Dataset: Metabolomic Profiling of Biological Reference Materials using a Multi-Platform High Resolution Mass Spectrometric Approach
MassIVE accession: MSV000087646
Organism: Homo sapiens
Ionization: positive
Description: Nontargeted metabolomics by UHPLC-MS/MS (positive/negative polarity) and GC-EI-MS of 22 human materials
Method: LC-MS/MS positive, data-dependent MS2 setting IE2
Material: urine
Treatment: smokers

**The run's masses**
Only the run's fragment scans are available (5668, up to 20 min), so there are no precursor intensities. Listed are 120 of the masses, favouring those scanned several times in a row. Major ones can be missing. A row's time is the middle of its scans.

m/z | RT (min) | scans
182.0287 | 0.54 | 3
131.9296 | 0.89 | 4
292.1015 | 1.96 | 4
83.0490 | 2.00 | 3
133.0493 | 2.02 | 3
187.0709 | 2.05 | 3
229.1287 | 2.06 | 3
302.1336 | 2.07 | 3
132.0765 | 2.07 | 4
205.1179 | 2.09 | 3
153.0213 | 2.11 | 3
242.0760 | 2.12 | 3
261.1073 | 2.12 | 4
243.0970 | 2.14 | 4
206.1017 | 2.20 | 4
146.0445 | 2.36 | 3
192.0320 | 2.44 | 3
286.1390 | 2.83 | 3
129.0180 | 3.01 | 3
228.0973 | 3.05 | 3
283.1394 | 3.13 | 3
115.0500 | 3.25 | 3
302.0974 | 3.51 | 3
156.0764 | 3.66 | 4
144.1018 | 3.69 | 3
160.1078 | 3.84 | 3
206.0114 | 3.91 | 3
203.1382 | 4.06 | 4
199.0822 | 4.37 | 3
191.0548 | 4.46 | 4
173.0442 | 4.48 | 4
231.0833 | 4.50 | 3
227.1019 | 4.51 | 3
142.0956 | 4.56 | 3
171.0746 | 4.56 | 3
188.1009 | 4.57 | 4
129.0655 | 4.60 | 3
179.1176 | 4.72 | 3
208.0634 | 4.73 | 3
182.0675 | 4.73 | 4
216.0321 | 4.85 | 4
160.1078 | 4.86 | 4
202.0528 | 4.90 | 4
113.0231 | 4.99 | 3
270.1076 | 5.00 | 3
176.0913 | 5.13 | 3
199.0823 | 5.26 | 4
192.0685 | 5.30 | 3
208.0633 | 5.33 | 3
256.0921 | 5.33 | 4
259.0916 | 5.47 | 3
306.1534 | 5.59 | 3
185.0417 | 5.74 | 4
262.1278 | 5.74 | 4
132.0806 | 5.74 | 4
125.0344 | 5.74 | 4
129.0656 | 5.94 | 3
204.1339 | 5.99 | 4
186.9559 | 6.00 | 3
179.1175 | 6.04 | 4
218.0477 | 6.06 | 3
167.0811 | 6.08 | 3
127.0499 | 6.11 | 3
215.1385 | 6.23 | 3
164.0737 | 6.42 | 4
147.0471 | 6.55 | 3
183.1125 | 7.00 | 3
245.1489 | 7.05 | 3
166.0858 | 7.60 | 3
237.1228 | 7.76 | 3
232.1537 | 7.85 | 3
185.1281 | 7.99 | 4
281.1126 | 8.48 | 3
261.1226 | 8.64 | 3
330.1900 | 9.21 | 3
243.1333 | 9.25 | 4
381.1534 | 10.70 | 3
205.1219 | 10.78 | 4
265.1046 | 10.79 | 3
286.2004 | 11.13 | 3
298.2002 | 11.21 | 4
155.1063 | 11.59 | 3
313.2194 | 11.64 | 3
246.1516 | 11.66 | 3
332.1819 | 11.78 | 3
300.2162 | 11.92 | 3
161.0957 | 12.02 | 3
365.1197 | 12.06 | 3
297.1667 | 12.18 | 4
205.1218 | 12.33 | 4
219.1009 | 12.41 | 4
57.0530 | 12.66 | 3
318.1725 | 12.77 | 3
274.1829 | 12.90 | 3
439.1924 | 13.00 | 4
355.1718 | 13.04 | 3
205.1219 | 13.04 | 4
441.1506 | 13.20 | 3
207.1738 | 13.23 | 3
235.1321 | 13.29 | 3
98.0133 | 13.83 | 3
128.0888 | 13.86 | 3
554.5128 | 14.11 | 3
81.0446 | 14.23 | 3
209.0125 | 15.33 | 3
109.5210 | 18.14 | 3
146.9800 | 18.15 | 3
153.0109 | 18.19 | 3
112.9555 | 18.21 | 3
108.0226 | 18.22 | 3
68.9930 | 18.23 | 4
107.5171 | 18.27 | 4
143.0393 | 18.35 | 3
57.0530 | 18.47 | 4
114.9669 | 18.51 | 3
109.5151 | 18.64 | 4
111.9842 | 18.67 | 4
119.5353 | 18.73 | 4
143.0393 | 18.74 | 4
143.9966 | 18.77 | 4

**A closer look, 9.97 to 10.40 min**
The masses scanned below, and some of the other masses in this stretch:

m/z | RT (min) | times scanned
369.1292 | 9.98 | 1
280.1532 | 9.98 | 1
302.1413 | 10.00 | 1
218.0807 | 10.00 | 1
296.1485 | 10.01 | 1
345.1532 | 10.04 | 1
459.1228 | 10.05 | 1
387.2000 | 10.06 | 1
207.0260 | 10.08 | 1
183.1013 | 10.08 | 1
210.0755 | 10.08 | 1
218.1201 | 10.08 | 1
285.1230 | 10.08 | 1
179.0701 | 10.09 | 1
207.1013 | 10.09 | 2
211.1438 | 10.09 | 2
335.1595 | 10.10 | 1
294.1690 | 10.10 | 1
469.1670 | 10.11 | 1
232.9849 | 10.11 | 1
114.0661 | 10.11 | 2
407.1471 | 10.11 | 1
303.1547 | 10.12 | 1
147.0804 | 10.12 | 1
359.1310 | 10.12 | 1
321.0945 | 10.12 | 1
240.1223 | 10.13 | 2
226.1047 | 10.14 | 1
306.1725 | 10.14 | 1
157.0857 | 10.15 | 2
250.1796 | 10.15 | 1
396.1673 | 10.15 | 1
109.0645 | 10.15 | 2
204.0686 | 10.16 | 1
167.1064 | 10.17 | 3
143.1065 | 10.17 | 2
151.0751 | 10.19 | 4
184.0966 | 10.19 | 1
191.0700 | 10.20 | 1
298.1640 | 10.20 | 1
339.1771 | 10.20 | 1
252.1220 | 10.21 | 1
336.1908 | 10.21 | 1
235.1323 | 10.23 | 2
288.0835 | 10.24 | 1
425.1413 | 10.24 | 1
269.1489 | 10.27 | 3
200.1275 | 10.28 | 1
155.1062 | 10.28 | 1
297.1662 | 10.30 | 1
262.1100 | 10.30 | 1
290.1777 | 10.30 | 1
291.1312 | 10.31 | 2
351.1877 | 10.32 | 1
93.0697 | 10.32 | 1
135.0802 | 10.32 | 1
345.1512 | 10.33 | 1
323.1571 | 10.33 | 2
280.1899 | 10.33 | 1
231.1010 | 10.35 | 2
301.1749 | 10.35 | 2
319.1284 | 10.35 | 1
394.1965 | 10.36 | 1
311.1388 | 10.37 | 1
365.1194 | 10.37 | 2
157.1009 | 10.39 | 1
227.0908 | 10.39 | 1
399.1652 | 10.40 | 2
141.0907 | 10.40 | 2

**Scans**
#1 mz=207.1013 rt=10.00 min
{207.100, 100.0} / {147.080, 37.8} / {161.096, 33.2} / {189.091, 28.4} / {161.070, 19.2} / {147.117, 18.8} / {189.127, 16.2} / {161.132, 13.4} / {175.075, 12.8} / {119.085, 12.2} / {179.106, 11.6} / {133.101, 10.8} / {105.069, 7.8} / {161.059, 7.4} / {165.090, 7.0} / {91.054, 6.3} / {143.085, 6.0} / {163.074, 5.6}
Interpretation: Ion formula C12H15O3+; adduct and structure open. Possibly formed in the source.
Annotated peaks: 207.100: C12H15O3+ (precursor); 189.091: C12H13O2+ (H2O lost); 179.106: C11H15O2+ (CO lost); 175.075: C11H11O2+ (CH4O lost); 161.096: C11H13O+ (CH2O2 lost); 161.059: C10H9O2+ (C2H6O lost); 147.080: C10H11O+ (C2H4O2 lost); 143.085: C11H11+ (CH2O2 + H2O lost); 133.101: C10H13+ (C2H2O3 lost); 119.085: C9H11+ (C3H4O3 lost); 105.069: C8H9+ (C4H6O3 lost); 91.054: C7H7+ (C5H8O3 lost)

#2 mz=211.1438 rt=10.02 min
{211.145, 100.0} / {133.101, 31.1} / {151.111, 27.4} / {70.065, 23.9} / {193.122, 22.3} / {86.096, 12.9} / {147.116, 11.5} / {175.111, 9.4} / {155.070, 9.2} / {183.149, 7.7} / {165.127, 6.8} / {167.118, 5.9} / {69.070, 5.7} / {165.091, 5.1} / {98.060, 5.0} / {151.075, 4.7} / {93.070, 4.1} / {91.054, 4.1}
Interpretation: Mass differences fit CO to 183.149. Low-mass fragments fit 167.118 C9H15N2O+, 165.127 C11H17O+, 151.111 C10H15O+, 151.075 C9H11O2+, 147.116 C11H15+, 133.101 C10H13+, 98.060 C5H8NO+, 93.070 C7H9+, 91.054 C7H7+, 86.096 C5H12N+, 70.065 C4H8N+, 69.070 C5H9+. Tentative formulas, best first: C11H19N2O2+, score 0.32.

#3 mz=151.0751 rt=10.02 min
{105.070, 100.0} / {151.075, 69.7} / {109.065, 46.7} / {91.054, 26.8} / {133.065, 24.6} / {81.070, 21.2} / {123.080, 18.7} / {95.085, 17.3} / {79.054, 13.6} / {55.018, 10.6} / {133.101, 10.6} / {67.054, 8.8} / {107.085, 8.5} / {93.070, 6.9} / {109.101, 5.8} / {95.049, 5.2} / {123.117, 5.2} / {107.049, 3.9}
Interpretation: Ion formula C9H11O2+; adduct and structure open.
Annotated peaks: 151.075: C9H11O2+ (precursor); 133.065: C9H9O+ (H2O lost); 123.080: C8H11O+ (CO lost); 109.065: C7H9O+ (C2H2O lost); 107.085: C8H11+ (CO2 lost); 105.070: C8H9+ (CH2O2 lost); 95.085: C7H11+ (C2O2 lost); 95.049: C6H7O+ (C3H4O lost); 93.070: C7H9+ (C2H2O2 lost); 91.054: C7H7+ (C2H4O2 lost); 81.070: C6H9+ (C3H2O2 lost); 79.054: C6H7+ (C3H4O2 lost); 67.054: C5H7+ (C4H4O2 lost); 55.018: C3H3O+ (C6H8O lost)

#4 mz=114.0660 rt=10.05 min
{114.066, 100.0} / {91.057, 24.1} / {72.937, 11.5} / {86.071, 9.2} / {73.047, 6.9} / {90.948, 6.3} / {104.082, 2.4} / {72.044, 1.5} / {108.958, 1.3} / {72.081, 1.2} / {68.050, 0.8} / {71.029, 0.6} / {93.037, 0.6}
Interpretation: Ion formula probably C4H8N3O+. This spectrum alone may not be enough to confirm it.

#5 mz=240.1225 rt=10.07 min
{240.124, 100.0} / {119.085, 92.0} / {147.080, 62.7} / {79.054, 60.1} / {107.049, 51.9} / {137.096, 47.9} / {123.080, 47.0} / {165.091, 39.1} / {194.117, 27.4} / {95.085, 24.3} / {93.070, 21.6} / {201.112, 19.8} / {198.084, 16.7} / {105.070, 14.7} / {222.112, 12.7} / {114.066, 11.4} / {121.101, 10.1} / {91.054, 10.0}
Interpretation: Tentatively the lipid FA 10:3;O amide of glycine (C12H17NO4, [M+H]+).
Annotated peaks: 240.124: C12H18NO4+ (precursor); 222.112: C12H16NO3+ (H2O lost); 201.112: C10H17O4+ (C2HN lost); 194.117: C11H16NO2+ (CH2O2 lost); 165.091: C10H13O2+ (C2H5NO2 lost); 147.080: C10H11O+ (C2H7NO3 lost); 137.096: C9H13O+ (C3H5NO3 lost); 123.080: C8H11O+ (C4H7NO3 lost); 121.101: C9H13+ (C3H5NO4 lost); 119.085: C9H11+ (C3H7NO4 lost); 107.049: C7H7O+ (C5H11NO3 lost); 105.070: C8H9+ (C4H9NO4 lost); 95.085: C7H11+ (C5H7NO4 lost); 93.070: C7H9+ (C5H9NO4 lost); 91.054: C7H7+ (C5H11NO4 lost); 79.054: C6H7+ (C6H11NO4 lost)

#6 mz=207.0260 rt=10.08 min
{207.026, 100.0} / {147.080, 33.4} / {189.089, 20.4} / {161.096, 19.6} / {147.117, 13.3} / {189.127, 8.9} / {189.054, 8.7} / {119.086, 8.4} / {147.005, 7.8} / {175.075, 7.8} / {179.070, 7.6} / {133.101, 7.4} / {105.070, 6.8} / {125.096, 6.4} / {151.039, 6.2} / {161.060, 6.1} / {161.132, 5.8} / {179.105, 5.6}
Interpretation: Mass differences fit C2H4O2 to 147.005.

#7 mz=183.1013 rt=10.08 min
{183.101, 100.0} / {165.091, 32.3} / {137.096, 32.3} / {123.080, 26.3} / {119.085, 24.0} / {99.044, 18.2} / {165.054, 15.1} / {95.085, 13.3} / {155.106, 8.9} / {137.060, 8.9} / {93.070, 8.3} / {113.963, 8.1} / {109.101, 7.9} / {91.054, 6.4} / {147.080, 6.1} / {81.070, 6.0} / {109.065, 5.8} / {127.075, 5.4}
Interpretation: Ion formula C10H15O3+; adduct and structure open.
Annotated peaks: 183.101: C10H15O3+ (precursor); 165.091: C10H13O2+ (H2O lost); 155.106: C9H15O2+ (CO lost); 147.080: C10H11O+ (2 H2O lost); 137.096: C9H13O+ (CH2O2 lost); 137.060: C8H9O2+ (C2H6O lost); 127.075: C7H11O2+ (C3H4O lost); 123.080: C8H11O+ (C2H4O2 lost); 119.085: C9H11+ (CH2O2 + H2O lost); 109.101: C8H13+ (C2H2O3 lost); 109.065: C7H9O+ (C3H6O2 lost); 99.044: C5H7O2+ (C5H8O lost); 95.085: C7H11+ (C3H4O3 lost); 93.070: C7H9+ (C3H6O3 lost); 91.054: C7H7+ (C3H8O3 lost); 81.070: C6H9+ (C4H6O3 lost)

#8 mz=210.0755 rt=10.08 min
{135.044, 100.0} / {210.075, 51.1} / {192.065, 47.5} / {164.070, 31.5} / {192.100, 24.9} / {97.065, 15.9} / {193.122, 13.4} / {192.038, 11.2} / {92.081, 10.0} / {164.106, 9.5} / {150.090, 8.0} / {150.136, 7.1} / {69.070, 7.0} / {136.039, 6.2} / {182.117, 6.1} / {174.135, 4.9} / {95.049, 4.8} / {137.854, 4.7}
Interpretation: Ion C10H12NO4+, likely [M+H]+ of C10H11NO4; structure open. A better scan would help confirm this.
Annotated peaks: 210.075: C10H12NO4+ (precursor); 192.065: C10H10NO3+ (H2O lost); 164.070: C9H10NO2+ (CH2O2 lost); 136.039: C7H6NO2+ (C3H6O2 lost); 135.044: C8H7O2+ (C2H5NO2 lost); 97.065: C6H9O+ (C4H3NO3 lost); 95.049: C6H7O+ (C4H5NO3 lost); 69.070: C5H9+ (C5H3NO4 lost)
Structure candidates for C10H11NO4 [M+H]+, most likely first: (4-Hydroxyanilino)-oxobutanoic acid, O=C(O)CCC(=O)Nc1ccc(O)cc1 0.14; 4-(2-amino-5-hydroxyphenyl)-4-oxobutanoic acid, Nc1ccc(O)cc1C(=O)CCC(=O)O 0.05; 4-(2-hydroxyanilino)-4-oxobutanoic acid, O=C(O)CCC(=O)Nc1ccccc1O 0.03; 4-(5-amino-2-hydroxyphenyl)-4-oxobutanoic acid, Nc1ccc(O)c(C(=O)CCC(=O)O)c1 0.03; other 0.75

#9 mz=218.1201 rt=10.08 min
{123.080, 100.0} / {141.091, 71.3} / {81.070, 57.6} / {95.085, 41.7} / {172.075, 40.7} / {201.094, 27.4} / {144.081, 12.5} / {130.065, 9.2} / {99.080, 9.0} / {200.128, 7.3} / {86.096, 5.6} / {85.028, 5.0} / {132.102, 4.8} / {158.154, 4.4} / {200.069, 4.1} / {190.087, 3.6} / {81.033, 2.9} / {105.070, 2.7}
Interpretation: Ion formula probably C10H20NO2S+.
Annotated peaks: 201.094: C10H17O2S+ (NH3 lost); 158.154: C9H20NO+ (COS lost); 141.091: C8H13O2+ (C2H7NS lost); 132.102: C6H14NO2+ (C4H6S lost); 123.080: C8H11O+; 99.080: C6H11O+ (C4H9NOS lost); 95.085: C7H11+ (C3H9NO2S lost); 86.096: C5H12N+ (C5H8O2S lost); 85.028: C4H5O2+ (C6H15NS lost); 81.070: C6H9+ (C4H11NO2S lost)

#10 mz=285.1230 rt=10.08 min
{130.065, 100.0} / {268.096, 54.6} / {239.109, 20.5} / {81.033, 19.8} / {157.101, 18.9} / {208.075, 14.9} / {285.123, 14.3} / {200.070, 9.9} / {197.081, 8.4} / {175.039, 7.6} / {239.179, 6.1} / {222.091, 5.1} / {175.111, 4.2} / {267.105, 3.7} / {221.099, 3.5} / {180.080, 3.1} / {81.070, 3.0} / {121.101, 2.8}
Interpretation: Level 3: C16H16N2O3 | [M+H]+ | O=C(O)C(Cc1c[nH]c2ccccc12)NCc1ccco1 or isomer.
Annotated peaks: 285.123: C16H17N2O3+ (precursor); 268.096: C16H14NO3+ (NH3 lost); 222.091: C15H12NO+ (CH5NO2 lost); 208.075: C14H10NO+ (C2H7NO2 lost); 200.070: C12H10NO2+ (C4H7NO lost); 180.080: C13H10N+ (C3H7NO3 lost); 130.065: C9H8N+ (C7H9NO3 lost); 81.033: C5H5O+

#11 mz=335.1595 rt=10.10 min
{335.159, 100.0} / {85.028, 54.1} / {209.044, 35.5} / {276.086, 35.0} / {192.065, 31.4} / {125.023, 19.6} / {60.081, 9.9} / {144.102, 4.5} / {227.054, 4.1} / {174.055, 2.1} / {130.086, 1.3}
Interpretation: Ion C17H23N2O5+, likely [M+H]+ of C17H22N2O5; structure open.
Annotated peaks: 335.159: C17H23N2O5+ (precursor); 276.086: C14H14NO5+ (C3H9N lost); 209.044: C10H9O5+ (C7H14N2 lost); 192.065: C10H10NO3+ (C7H13NO2 lost); 144.102: C7H14NO2+ (C10H9NO3 lost); 125.023: C6H5O3+; 85.028: C4H5O2+; 60.081: C3H10N+

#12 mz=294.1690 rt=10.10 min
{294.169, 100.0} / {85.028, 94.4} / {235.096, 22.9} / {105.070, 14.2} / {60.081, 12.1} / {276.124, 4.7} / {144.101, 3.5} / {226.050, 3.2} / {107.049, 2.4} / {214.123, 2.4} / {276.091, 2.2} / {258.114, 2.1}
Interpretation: Ion formula C16H24NO4+; adduct and structure open. Class: Fatty Acyls.
Annotated peaks: 294.169: C16H24NO4+ (precursor); 235.096: C13H15O4+ (C3H9N lost); 105.070: C8H9+ (C8H15NO4 lost); 85.028: C4H5O2+; 60.081: C3H10N+

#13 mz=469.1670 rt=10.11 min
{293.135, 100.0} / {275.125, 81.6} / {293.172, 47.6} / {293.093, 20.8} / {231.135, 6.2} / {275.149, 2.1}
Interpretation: Ion formula probably C20H30NaO11+.
Annotated peaks: 293.172: C15H26NaO4+ (C5H4O7 lost); 293.135: C14H22NaO5+ (C6H8O6 lost); 275.125: C14H20NaO4+ (C6H10O7 lost); 231.135: C13H20NaO2+

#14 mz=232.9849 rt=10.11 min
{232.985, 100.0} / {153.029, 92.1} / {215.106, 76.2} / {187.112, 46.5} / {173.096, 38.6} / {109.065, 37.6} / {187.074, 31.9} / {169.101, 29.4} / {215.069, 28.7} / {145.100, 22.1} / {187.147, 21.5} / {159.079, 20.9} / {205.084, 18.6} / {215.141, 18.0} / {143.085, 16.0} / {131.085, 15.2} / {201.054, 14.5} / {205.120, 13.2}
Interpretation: Mass differences fit SO3 to 153.029.

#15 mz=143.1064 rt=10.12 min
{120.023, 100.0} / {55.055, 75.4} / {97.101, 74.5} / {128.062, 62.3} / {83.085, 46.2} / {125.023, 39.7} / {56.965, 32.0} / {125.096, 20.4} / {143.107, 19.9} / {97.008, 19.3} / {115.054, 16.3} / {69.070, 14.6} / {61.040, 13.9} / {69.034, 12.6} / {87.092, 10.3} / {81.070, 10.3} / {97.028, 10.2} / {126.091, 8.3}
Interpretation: Ion formula C8H15O2+; adduct and structure open. A better scan would help confirm this.

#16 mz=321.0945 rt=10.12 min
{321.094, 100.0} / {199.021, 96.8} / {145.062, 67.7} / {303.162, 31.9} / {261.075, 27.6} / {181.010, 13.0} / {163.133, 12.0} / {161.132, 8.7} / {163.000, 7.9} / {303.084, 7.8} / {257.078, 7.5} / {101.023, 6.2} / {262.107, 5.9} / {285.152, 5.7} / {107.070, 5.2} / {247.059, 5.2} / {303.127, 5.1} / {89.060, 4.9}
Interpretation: Mass differences fit C6H8O6 to 145.062. Low-mass fragments fit 163.133 C8H19O3+, 107.070 C4H11O3+, 101.023 C4H5O3+, 89.060 C4H9O2+.

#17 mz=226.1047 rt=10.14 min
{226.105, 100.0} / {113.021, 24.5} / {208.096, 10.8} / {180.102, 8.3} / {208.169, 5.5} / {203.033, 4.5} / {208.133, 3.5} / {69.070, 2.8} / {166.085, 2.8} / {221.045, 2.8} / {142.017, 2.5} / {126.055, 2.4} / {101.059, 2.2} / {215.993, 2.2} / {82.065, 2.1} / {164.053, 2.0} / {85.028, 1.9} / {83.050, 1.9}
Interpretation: Ion formula C9H17NNaO4+; adduct and structure open. A better scan would help confirm this.

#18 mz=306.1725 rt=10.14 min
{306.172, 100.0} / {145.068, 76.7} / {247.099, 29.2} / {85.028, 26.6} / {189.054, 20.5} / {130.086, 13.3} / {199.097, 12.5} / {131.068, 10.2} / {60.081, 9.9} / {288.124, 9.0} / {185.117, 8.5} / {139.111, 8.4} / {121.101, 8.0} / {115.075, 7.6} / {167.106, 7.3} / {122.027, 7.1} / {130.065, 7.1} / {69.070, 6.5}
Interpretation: Ion C14H28NO4S+, likely [M+H]+ of C14H27NO4S; structure open.
Annotated peaks: 306.172: C14H28NO4S+ (precursor); 247.099: C11H19O4S+ (C3H9N lost); 199.097: C10H15O4+; 185.117: C10H17O3+ (C4H11NOS lost); 167.106: C10H15O2+; 145.068: C7H13OS+ (C7H15NO3 lost); 139.111: C9H15O+ (C5H13NO3S lost); 130.086: C6H12NO2+ (C8H16O2S lost); 130.065: C9H8N+; 122.027: C3H8NO2S+ (C11H20O2 lost); 121.101: C9H13+; 115.075: C6H11O2+ (C8H17NO2S lost); 85.028: C4H5O2+; 69.070: C5H9+; 60.081: C3H10N+
Structure candidates for C14H27NO4S [M+H]+, most likely first: CSCCCCCC(=O)OC(CC(=O)[O-])C[N+](C)(C)C (in silico) 0.21; other 0.79

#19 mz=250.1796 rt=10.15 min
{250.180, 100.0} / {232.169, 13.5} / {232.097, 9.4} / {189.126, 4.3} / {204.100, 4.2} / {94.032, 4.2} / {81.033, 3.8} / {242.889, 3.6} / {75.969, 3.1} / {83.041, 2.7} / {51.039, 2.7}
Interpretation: [M+H]+ of C15H23NO2, probably N-Desmethyltramadol, CNCC1CCCCC1(O)c1cccc(OC)c1.

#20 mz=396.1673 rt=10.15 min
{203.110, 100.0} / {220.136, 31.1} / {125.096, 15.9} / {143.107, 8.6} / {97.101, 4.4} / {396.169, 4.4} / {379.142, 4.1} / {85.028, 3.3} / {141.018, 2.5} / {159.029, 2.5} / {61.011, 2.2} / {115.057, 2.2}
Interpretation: Ion formula probably C16H30NO8S+.
Annotated peaks: 396.169: C16H30NO8S+ (precursor); 379.142: C16H27O8S+ (NH3 lost); 220.136: C10H22NO2S+ (C6H8O6 lost); 203.110: C10H19O2S+ (C6H11NO6 lost); 143.107: C8H15O2+; 125.096: C8H13O+; 97.101: C7H13+

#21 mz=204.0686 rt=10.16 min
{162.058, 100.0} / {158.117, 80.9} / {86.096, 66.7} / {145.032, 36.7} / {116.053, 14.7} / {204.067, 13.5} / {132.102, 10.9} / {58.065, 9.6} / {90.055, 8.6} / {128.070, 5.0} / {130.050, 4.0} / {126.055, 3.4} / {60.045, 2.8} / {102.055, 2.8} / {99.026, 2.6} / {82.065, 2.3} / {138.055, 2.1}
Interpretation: Ion C8H14NO3S+, likely [M+H]+ of C8H13NO3S; structure open. Class: Carboxylic acids and derivatives.
Annotated peaks: 204.067: C8H14NO3S+ (precursor); 162.058: C6H12NO2S+ (C2H2O lost); 145.032: C6H9O2S+ (C2H5NO lost); 132.102: C6H14NO2+ (C2OS lost); 130.050: C5H8NO3+ (C3H6S lost); 128.070: C6H10NO2+ (C2H4OS lost); 116.053: C5H10NS+ (C3H4O3 lost); 90.055: C3H8NO2+ (C5H6OS lost); 86.096: C5H12N+ (C3H2O3S lost); 58.065: C3H8N+ (C5H6O3S lost)

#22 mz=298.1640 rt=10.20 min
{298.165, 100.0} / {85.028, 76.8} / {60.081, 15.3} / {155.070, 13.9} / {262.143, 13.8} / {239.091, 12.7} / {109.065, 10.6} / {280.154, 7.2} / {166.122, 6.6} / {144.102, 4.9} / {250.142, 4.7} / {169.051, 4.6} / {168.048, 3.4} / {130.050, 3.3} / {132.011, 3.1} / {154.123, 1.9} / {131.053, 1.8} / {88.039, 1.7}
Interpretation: The ion is best explained as C15H24NO5+.
Annotated peaks: 298.165: C15H24NO5+ (precursor); 280.154: C15H22NO4+ (H2O lost); 262.143: C15H20NO3+ (2 H2O lost); 250.142: C14H20NO3+ (CH4O2 lost); 239.091: C12H15O5+ (C3H9N lost); 166.122: C10H16NO+ (C5H8O4 lost); 155.070: C8H11O3+ (C7H13NO2 lost); 144.102: C7H14NO2+ (C8H10O3 lost); 130.050: C5H8NO3+ (C10H16O2 lost); 109.065: C7H9O+ (C8H15NO4 lost); 85.028: C4H5O2+; 60.081: C3H10N+

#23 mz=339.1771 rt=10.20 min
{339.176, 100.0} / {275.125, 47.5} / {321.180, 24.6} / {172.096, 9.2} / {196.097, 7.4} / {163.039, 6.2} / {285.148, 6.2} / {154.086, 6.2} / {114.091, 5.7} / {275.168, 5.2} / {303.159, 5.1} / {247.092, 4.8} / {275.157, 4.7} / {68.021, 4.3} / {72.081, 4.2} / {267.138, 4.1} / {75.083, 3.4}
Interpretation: Low-mass fragments fit 172.096 C8H14NO3+, 114.091 C6H12NO+, 72.081 C4H10N+.

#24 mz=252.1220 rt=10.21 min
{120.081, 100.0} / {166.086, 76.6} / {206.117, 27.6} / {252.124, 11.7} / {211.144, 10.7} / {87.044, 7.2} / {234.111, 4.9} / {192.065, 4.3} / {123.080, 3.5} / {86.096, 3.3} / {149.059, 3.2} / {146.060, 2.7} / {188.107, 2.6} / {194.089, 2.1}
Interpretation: Ion C13H18NO4+, likely [M+H]+ of C13H17NO4; structure open. Class: Carboxylic acids and derivatives.
Annotated peaks: 252.124: C13H18NO4+ (precursor); 206.117: C12H16NO2+ (CH2O2 lost); 192.065: C10H10NO3+ (C3H8O lost); 166.086: C9H12NO2+ (C4H6O2 lost); 120.081: C8H10N+ (C5H8O4 lost); 87.044: C4H7O2+ (C9H11NO2 lost)

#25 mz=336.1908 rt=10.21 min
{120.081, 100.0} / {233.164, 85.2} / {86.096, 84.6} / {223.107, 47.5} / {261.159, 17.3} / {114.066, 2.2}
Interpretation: [M+H]+ of C17H25N3O4; a weak lead is Leu-Phe-Gly, CC(C)CC(N)C(=O)NC(Cc1ccccc1)C(=O)NCC(=O)O or something close to it. Class: Polypeptides.
Annotated peaks: 261.159: C15H21N2O2+ (C2H5NO2 lost); 233.164: C14H21N2O+ (C3H5NO3 lost); 223.107: C11H15N2O3+ (C6H11NO lost); 120.081: C8H10N+; 86.096: C5H12N+
Structure candidates for C17H25N3O4 [M+H]+, most likely first: Leu-Phe-Gly, CC(C)CC(N)C(=O)NC(Cc1ccccc1)C(=O)NCC(=O)O 0.21; Ile-Phe-Gly, CCC(C)C(N)C(=O)NC(Cc1ccccc1)C(=O)NCC(=O)O 0.07; other 0.72

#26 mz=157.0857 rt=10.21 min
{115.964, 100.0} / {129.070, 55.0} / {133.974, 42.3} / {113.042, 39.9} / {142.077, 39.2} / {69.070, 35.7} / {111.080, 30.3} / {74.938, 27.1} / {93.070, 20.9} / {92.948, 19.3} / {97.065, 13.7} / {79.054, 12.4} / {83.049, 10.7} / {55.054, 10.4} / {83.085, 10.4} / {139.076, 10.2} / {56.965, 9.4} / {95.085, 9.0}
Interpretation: Ion C8H13O3+, likely [M+H]+ of C8H12O3; structure open.

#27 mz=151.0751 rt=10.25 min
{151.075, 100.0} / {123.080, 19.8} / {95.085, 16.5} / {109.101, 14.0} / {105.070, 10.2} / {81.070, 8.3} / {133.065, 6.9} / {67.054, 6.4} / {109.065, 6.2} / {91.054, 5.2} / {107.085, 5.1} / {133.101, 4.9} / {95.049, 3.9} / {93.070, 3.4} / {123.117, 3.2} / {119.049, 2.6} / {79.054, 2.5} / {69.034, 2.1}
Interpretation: Ion formula C9H11O2+; adduct and structure open. Possibly formed in the source.
Annotated peaks: 151.075: C9H11O2+ (precursor); 133.065: C9H9O+ (H2O lost); 123.080: C8H11O+ (CO lost); 119.049: C8H7O+ (CH4O lost); 109.065: C7H9O+ (C2H2O lost); 107.085: C8H11+ (CO2 lost); 105.070: C8H9+ (CH2O2 lost); 95.085: C7H11+ (C2O2 lost); 95.049: C6H7O+ (C3H4O lost); 93.070: C7H9+ (C2H2O2 lost); 91.054: C7H7+ (C2H4O2 lost); 81.070: C6H9+ (C3H2O2 lost); 79.054: C6H7+ (C3H4O2 lost); 69.034: C4H5O+ (C5H6O lost); 67.054: C5H7+ (C4H4O2 lost)

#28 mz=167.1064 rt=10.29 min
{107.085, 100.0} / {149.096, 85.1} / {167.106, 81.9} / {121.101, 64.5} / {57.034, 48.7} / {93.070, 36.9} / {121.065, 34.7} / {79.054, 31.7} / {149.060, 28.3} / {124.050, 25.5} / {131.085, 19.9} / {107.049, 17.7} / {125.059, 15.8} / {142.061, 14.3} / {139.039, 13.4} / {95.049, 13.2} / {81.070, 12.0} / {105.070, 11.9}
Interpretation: Ion formula C10H15O2+; adduct and structure open.
Annotated peaks: 167.106: C10H15O2+ (precursor); 149.096: C10H13O+ (H2O lost); 131.085: C10H11+ (2 H2O lost); 125.059: C7H9O2+ (C3H6 lost); 121.101: C9H13+ (CH2O2 lost); 121.065: C8H9O+ (C2H6O lost); 107.085: C8H11+ (C2H4O2 lost); 107.049: C7H7O+ (C3H8O lost); 105.070: C8H9+ (C2H6O2 lost); 95.049: C6H7O+ (C4H8O lost); 93.070: C7H9+ (C3H6O2 lost); 81.070: C6H9+ (C4H6O2 lost); 79.054: C6H7+ (C4H8O2 lost); 57.034: C3H5O+ (C7H10O lost)

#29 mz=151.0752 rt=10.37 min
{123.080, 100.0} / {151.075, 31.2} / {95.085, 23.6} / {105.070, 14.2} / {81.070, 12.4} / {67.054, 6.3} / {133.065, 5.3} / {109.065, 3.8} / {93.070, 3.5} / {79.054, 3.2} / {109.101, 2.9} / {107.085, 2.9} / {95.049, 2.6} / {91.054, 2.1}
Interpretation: Ion formula C9H11O2+; adduct and structure open.
Annotated peaks: 151.075: C9H11O2+ (precursor); 133.065: C9H9O+ (H2O lost); 123.080: C8H11O+ (CO lost); 105.070: C8H9+ (CH2O2 lost); 95.085: C7H11+ (C2O2 lost); 81.070: C6H9+ (C3H2O2 lost); 67.054: C5H7+ (C4H4O2 lost)

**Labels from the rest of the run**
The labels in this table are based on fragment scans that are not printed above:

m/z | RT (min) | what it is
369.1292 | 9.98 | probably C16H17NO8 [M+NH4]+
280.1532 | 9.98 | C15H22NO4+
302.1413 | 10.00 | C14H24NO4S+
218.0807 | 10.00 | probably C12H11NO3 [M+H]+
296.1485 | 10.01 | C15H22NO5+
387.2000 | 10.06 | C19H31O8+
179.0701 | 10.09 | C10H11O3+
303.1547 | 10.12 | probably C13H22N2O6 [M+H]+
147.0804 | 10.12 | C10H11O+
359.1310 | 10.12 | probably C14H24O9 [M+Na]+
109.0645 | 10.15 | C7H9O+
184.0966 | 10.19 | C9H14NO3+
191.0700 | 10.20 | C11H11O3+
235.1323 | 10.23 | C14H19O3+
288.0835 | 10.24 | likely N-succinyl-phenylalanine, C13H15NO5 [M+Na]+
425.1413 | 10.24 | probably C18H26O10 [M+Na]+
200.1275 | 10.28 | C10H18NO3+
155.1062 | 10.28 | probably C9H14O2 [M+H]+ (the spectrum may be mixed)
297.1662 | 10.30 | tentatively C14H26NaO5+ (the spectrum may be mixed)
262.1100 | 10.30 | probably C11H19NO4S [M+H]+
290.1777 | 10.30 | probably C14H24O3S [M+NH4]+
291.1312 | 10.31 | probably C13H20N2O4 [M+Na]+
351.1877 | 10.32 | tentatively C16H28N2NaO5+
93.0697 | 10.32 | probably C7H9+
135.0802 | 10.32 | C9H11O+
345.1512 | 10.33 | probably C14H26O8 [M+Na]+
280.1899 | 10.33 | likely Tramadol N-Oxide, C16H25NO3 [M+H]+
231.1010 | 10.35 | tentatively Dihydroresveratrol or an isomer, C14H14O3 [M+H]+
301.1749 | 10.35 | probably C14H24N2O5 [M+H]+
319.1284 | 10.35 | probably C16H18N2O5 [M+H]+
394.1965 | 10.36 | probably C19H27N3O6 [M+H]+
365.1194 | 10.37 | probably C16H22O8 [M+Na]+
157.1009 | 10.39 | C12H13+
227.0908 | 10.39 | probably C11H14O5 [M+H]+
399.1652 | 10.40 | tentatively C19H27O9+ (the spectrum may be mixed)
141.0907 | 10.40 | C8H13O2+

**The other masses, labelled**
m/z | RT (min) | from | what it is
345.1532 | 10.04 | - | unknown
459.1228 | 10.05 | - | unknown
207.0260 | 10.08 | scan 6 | unknown
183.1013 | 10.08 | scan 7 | C10H15O3+
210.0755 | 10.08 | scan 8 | probably C10H11NO4 [M+H]+
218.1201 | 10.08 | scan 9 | tentatively C10H20NO2S+
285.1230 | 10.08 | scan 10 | tentatively O=C(O)C(Cc1c[nH]c2ccccc12)NCc1ccco1 or an isomer, C16H16N2O3 [M+H]+
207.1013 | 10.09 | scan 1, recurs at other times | C12H15O3+ (perhaps background, or a peak's tail)
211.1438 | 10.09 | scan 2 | unknown
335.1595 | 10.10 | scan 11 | probably C17H22N2O5 [M+H]+
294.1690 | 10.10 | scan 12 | C16H24NO4+
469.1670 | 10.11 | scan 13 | tentatively C20H30NaO11+
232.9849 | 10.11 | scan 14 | unknown
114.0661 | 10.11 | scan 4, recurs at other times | tentatively C4H8N3O+ (perhaps background, or a peak's tail)
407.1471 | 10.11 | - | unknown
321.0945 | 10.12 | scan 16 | unknown
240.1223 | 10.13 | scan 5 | tentatively FA 10:3;O amide of glycine, C12H17NO4 [M+H]+
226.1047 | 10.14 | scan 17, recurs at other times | probably C9H17NNaO4+ (perhaps background, or a peak's tail)
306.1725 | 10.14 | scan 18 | probably C14H27NO4S [M+H]+
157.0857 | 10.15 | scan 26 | probably C8H12O3 [M+H]+
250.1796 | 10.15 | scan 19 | likely N-Desmethyltramadol, C15H23NO2 [M+H]+
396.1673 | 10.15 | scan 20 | tentatively C16H30NO8S+
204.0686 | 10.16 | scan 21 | probably C8H13NO3S [M+H]+
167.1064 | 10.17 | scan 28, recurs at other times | C10H15O2+ (perhaps background, or a peak's tail)
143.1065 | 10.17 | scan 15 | probably C8H15O2+
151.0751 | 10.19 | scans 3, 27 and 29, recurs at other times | C9H11O2+ (perhaps background, or a peak's tail)
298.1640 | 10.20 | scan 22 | C15H24NO5+
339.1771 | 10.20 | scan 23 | unknown
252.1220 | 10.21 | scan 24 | probably C13H17NO4 [M+H]+
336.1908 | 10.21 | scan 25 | tentatively Leu-Phe-Gly or an isomer, C17H25N3O4 [M+H]+
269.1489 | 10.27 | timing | probably [M+NH4]+ of the molecule that gives 252.1220 (C13H17NO4)
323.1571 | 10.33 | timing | probably [M+Na]+ of the molecule that gives 301.1749 (C14H24N2O5)
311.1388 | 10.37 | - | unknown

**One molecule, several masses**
- At 10.21 min, 2 masses probably come from one molecule, C13H17NO4: 252.1220 [M+H]+ and 269.1489 [M+NH4]+.
- At 10.35 min, 2 masses probably come from one molecule, C14H24N2O5: 301.1749 [M+H]+ and 323.1571 [M+Na]+.